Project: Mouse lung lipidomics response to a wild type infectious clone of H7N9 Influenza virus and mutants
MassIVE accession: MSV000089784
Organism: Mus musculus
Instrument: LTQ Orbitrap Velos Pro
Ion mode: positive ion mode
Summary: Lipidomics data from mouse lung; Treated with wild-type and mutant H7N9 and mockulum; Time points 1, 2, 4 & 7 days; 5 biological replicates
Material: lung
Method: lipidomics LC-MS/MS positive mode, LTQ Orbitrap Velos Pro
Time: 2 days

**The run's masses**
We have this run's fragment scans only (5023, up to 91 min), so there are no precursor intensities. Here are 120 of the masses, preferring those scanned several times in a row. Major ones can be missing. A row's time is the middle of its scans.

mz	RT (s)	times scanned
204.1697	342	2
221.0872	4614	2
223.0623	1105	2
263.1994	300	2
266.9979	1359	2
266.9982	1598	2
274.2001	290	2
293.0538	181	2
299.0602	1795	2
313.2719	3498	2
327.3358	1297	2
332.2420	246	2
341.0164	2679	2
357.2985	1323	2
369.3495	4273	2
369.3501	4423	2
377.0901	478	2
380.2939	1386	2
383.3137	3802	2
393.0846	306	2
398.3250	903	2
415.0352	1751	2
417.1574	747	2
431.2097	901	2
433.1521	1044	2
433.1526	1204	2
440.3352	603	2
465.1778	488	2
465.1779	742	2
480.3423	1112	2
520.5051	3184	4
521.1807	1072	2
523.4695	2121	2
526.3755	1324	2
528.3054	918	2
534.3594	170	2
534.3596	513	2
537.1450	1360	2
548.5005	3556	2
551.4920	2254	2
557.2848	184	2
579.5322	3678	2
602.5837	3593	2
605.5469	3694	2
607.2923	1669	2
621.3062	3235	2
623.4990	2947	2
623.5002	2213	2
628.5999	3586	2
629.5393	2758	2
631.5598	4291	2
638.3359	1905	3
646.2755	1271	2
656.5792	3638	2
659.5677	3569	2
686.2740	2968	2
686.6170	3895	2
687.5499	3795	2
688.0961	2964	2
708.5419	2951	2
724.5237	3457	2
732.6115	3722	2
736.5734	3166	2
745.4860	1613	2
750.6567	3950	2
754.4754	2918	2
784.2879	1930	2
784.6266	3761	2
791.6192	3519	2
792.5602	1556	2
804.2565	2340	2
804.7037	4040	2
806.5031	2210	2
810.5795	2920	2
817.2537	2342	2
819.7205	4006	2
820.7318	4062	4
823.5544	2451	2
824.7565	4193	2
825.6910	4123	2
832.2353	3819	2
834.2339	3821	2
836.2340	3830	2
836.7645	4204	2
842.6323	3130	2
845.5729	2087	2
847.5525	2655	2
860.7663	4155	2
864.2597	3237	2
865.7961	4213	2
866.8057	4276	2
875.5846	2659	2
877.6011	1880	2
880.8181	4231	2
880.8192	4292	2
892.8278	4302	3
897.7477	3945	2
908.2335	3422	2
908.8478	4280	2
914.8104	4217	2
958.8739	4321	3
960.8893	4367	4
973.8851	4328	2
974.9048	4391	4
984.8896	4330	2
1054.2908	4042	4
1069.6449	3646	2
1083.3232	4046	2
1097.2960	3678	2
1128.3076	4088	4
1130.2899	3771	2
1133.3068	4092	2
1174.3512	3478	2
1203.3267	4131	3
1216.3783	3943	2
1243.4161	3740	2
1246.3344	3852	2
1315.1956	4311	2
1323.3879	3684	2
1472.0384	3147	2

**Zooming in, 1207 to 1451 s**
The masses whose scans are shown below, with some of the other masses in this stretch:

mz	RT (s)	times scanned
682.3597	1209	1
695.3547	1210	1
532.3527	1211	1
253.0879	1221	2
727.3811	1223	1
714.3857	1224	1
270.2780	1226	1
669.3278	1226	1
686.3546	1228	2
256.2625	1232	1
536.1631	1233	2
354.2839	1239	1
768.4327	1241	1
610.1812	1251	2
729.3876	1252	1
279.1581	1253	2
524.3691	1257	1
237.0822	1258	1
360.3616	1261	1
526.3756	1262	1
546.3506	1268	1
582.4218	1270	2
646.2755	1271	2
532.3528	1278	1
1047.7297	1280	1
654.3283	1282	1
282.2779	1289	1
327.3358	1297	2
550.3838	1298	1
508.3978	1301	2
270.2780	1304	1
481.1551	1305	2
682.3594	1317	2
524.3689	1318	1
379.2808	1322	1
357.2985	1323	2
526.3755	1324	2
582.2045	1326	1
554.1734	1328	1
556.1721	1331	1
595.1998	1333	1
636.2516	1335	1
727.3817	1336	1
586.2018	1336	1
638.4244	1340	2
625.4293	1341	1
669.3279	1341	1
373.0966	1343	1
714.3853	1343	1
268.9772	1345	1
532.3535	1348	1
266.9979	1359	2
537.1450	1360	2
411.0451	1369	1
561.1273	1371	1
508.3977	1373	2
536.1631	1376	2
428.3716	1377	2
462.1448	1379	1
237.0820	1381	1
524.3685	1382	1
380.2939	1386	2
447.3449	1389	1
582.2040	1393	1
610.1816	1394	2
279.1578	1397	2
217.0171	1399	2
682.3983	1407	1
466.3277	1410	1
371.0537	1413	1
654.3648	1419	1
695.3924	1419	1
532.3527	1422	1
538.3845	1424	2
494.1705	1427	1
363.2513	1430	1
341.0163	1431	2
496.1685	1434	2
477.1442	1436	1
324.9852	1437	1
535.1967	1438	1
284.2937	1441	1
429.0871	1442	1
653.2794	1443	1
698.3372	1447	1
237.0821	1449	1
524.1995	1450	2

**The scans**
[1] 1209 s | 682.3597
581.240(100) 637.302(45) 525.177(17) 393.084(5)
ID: Ranked ion formulas (unconfirmed): C35H56NO10S+, score 0.18. Neutral losses: C2H7N to 637.302.

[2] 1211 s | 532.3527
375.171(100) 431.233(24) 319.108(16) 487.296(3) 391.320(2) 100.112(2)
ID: Ranked ion formulas (unconfirmed): C31H51NO4P+, score 0.25.

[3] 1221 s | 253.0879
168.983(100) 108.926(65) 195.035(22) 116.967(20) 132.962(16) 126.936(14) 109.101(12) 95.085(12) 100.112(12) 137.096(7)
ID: By mass alone: 137.096 C9H13O+, 109.101 C8H13+, 95.085 C7H11+.

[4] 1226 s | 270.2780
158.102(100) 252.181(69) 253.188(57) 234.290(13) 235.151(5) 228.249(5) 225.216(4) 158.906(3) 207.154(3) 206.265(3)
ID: Ion formula probably C17H36NO+. Some main peaks are unassigned, so the spectrum may be mixed.

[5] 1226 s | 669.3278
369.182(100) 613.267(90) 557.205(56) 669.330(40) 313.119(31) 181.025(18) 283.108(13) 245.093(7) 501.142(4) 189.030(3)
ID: Ranked ion formulas (unconfirmed): C41H46N2NaO5+, score 0.12. Neutral losses: C4H8 to 613.267.

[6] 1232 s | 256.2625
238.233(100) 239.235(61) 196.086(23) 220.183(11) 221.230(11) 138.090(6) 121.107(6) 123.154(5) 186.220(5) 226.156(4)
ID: Ion formula probably C16H34NO+. Some main peaks are unassigned, so the spectrum may be mixed.

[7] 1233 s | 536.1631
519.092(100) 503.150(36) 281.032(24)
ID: Likely siloxane background ion. This scan alone may not settle the call. Confidence 0.93.

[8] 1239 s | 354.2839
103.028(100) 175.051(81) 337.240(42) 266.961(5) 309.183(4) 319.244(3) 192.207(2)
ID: Likely siloxane background ion. This scan alone may not settle the call. Confidence 0.93.

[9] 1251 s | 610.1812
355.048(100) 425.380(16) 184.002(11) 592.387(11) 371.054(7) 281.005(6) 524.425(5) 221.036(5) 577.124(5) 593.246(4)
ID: Likely siloxane background ion. This scan alone may not settle the call. Confidence 0.93.

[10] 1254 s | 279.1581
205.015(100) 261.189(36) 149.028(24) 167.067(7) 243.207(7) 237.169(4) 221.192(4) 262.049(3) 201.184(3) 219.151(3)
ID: Composition C16H23O4+; not identified further. This scan alone may not settle the call. Some main peaks are unassigned, so the spectrum may be mixed.

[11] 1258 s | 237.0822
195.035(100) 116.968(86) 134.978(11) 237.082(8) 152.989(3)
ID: Likely inorganic or metal-containing ion. Confidence 0.93.

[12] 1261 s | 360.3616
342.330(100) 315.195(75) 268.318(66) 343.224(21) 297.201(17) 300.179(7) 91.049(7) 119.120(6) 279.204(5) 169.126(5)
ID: Ion formula probably C25H46N+. This scan alone may not settle the call.

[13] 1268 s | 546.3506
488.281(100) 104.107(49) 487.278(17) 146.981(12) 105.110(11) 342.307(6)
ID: Composition C26H54NNaO7P+; not identified further. This scan alone may not settle the call. Some main peaks are unassigned, so the spectrum may be mixed.

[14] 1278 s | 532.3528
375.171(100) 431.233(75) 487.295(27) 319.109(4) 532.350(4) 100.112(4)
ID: Ranked ion formulas (unconfirmed): C31H51NO4P+, score 0.20. Neutral losses: C2H7N to 487.295.

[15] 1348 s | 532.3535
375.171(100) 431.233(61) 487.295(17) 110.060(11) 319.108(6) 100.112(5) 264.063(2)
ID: Ranked ion formulas (unconfirmed): C30H50N3O3S+, score 0.11. By mass alone: 110.060 C6H8NO+.

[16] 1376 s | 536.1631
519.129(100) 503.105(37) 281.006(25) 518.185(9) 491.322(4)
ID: Likely siloxane background ion. This scan alone may not settle the call. Confidence 0.93.

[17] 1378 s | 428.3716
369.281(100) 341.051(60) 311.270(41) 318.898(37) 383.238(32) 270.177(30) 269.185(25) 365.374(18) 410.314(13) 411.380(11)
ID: Ion formula probably C25H50NO4+. Some main peaks are unassigned, so the spectrum may be mixed.

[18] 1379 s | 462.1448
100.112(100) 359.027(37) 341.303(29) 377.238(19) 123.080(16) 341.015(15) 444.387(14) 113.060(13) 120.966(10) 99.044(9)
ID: Likely siloxane background ion. Confidence 0.95.

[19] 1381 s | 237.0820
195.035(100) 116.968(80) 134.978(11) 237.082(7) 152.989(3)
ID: Likely inorganic or metal-containing ion. Confidence 0.93.

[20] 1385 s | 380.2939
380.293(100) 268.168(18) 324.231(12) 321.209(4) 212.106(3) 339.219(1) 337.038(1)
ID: Likely formula C26H37NO ([M+H]+, ion C26H38NO+). Confidence 0.91.
Possible structures for C26H37NO [M+H]+ (probability): 2-phenyl-N-(2,4,6-tritert-butylphenyl)acetamide, CC(C)(C)c1cc(C(C)(C)C)c(NC(=O)Cc2ccccc2)c(C(C)(C)C)c1, p=22%; Cc1ccc(C(=O)Nc2c(C(C)(C)C)cc(C(C)(C)C)cc2C(C)(C)C)cc1 (in silico), p=4%; none of these, p=74%
Peak formulas, by exact mass: m/z 212.106 C14H14NO+; m/z 268.168 C18H22NO+; m/z 324.231 C22H30NO+ (C4H8 lost); m/z 380.293 C26H38NO+ precursor

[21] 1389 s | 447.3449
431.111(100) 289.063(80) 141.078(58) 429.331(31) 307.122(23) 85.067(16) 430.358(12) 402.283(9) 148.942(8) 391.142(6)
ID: Ion formula probably C28H47O4+. This scan alone may not settle the call. Some main peaks are unassigned, so the spectrum may be mixed.

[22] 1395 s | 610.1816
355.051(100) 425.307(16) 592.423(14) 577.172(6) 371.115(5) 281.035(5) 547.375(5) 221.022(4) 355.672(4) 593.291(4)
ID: Likely siloxane background ion. This scan alone may not settle the call. Confidence 0.93.

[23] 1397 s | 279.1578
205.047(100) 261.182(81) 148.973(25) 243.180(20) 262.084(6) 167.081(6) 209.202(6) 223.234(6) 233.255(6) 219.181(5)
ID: Composition C16H23O4+; not identified further. This scan alone may not settle the call. Some main peaks are unassigned, so the spectrum may be mixed.

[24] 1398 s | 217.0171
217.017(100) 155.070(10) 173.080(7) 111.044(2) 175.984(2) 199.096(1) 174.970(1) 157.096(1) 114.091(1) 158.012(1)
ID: Neutral losses: C3H6 to 174.970. By mass alone: 111.044 C6H7O2+.

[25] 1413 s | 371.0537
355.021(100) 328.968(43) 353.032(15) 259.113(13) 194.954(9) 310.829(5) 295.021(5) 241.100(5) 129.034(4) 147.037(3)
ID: Likely metal adduct ion. This scan alone may not settle the call. Confidence 0.64.

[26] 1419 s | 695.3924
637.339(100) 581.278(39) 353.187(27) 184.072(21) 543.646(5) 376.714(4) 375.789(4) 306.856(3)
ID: Ranked ion formulas (unconfirmed): C32H59N2O14+, score 0.26.

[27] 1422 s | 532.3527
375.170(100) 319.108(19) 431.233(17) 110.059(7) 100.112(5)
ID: Ranked ion formulas (unconfirmed): C31H51NO4P+, score 0.87. Top candidate: [M+H]+ of C31H50NO4P. Under C31H51NO4P+: fragment formulas: 431.233 C25H36O4P+, 375.170 C21H28O4P+, 319.108 C17H20O4P+, 110.059 C6H8NO+, 100.112 C6H14N+.

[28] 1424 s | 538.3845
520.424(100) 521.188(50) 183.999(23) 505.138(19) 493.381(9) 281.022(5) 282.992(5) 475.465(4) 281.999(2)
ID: Ion formula probably C27H57NO7P+. Some main peaks are unassigned, so the spectrum may be mixed.

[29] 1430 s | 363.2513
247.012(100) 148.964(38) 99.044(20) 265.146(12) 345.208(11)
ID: Composition C22H35O4+; not identified further. This scan alone may not settle the call. Some main peaks are unassigned, so the spectrum may be mixed.

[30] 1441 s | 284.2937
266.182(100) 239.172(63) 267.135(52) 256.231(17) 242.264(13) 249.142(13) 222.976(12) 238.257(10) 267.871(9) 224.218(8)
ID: Ion formula probably C18H38NO+. Some main peaks are unassigned, so the spectrum may be mixed.

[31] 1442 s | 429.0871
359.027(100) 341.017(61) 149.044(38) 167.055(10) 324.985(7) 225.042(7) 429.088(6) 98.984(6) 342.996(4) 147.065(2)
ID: Likely siloxane background ion. Confidence 0.95.

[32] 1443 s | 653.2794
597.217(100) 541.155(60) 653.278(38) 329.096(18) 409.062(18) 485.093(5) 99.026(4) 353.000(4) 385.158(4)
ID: Ranked ion formulas (unconfirmed): C29H49O14S+, score 0.33; C36H42N2NaO8+, score 0.18. Neutral losses: C4H8 to 597.217.

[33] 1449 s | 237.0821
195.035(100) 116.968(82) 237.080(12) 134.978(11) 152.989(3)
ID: Likely inorganic or metal-containing ion. Confidence 0.93.

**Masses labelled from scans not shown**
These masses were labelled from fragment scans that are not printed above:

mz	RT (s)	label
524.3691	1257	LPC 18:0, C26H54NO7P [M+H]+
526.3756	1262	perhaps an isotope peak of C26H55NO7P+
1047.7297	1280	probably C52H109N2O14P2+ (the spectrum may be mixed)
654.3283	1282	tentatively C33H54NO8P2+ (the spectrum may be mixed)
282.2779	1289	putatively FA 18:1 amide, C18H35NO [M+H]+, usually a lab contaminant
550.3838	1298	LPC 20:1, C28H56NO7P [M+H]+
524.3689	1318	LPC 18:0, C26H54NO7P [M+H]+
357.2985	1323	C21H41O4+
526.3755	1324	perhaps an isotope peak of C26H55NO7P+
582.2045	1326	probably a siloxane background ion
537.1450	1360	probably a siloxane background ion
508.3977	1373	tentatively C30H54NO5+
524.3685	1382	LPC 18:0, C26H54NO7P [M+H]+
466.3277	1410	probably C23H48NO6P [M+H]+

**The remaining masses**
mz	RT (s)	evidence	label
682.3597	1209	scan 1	unknown
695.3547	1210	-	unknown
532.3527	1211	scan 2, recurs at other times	unknown (perhaps background, or a peak's tail)
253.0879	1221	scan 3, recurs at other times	unknown (perhaps background, or a peak's tail)
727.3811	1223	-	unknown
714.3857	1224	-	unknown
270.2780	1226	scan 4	tentatively C17H36NO+ (the spectrum may be mixed)
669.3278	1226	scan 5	unknown
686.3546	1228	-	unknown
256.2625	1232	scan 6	tentatively C16H34NO+ (the spectrum may be mixed)
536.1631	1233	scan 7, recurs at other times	probably a siloxane background ion (perhaps background, or a peak's tail)
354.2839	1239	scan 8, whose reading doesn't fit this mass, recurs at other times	unknown (perhaps background, or a peak's tail)
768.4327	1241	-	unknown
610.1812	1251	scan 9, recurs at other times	probably a siloxane background ion (perhaps background, or a peak's tail)
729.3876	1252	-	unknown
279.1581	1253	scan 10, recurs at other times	probably C16H23O4+ (the spectrum may be mixed) (perhaps background, or a peak's tail)
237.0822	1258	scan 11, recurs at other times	probably an inorganic or metal-containing ion (perhaps background, or a peak's tail)
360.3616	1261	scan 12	tentatively C25H46N+
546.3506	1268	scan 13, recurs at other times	probably C26H54NNaO7P+ (the spectrum may be mixed) (perhaps background, or a peak's tail)
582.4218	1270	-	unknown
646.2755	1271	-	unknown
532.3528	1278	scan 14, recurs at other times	unknown (perhaps background, or a peak's tail)
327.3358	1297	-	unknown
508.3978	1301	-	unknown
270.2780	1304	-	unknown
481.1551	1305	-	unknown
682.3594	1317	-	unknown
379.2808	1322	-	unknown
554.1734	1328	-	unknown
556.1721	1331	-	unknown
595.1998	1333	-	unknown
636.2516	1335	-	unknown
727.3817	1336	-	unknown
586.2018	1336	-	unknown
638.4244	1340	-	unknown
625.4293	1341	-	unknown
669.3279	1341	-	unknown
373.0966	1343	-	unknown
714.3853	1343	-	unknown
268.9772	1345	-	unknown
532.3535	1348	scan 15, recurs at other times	unknown (perhaps background, or a peak's tail)
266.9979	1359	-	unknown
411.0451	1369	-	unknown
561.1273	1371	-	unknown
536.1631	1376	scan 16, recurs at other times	probably a siloxane background ion (perhaps background, or a peak's tail)
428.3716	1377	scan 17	tentatively C25H50NO4+ (the spectrum may be mixed)
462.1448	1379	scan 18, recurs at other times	probably a siloxane background ion (perhaps background, or a peak's tail)
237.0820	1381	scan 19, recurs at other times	probably an inorganic or metal-containing ion (perhaps background, or a peak's tail)
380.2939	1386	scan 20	probably C26H37NO [M+H]+
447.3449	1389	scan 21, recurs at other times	tentatively C28H47O4+ (the spectrum may be mixed) (perhaps background, or a peak's tail)
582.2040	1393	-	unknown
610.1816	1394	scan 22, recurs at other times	probably a siloxane background ion (perhaps background, or a peak's tail)
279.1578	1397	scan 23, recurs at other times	probably C16H23O4+ (the spectrum may be mixed) (perhaps background, or a peak's tail)
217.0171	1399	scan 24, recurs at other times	unknown (perhaps background, or a peak's tail)
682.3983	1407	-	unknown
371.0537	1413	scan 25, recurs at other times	probably a metal adduct ion (perhaps background, or a peak's tail)
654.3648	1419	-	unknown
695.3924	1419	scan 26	unknown
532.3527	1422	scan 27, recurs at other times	unknown (perhaps background, or a peak's tail)
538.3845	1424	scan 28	tentatively C27H57NO7P+ (the spectrum may be mixed)
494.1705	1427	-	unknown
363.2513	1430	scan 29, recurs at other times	probably C22H35O4+ (the spectrum may be mixed) (perhaps background, or a peak's tail)
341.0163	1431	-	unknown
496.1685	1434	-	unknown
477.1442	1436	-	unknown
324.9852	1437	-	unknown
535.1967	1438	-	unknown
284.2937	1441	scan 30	tentatively C18H38NO+ (the spectrum may be mixed)
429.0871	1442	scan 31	probably a siloxane background ion
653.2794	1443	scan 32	unknown
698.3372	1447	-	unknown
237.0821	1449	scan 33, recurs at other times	probably an inorganic or metal-containing ion (perhaps background, or a peak's tail)
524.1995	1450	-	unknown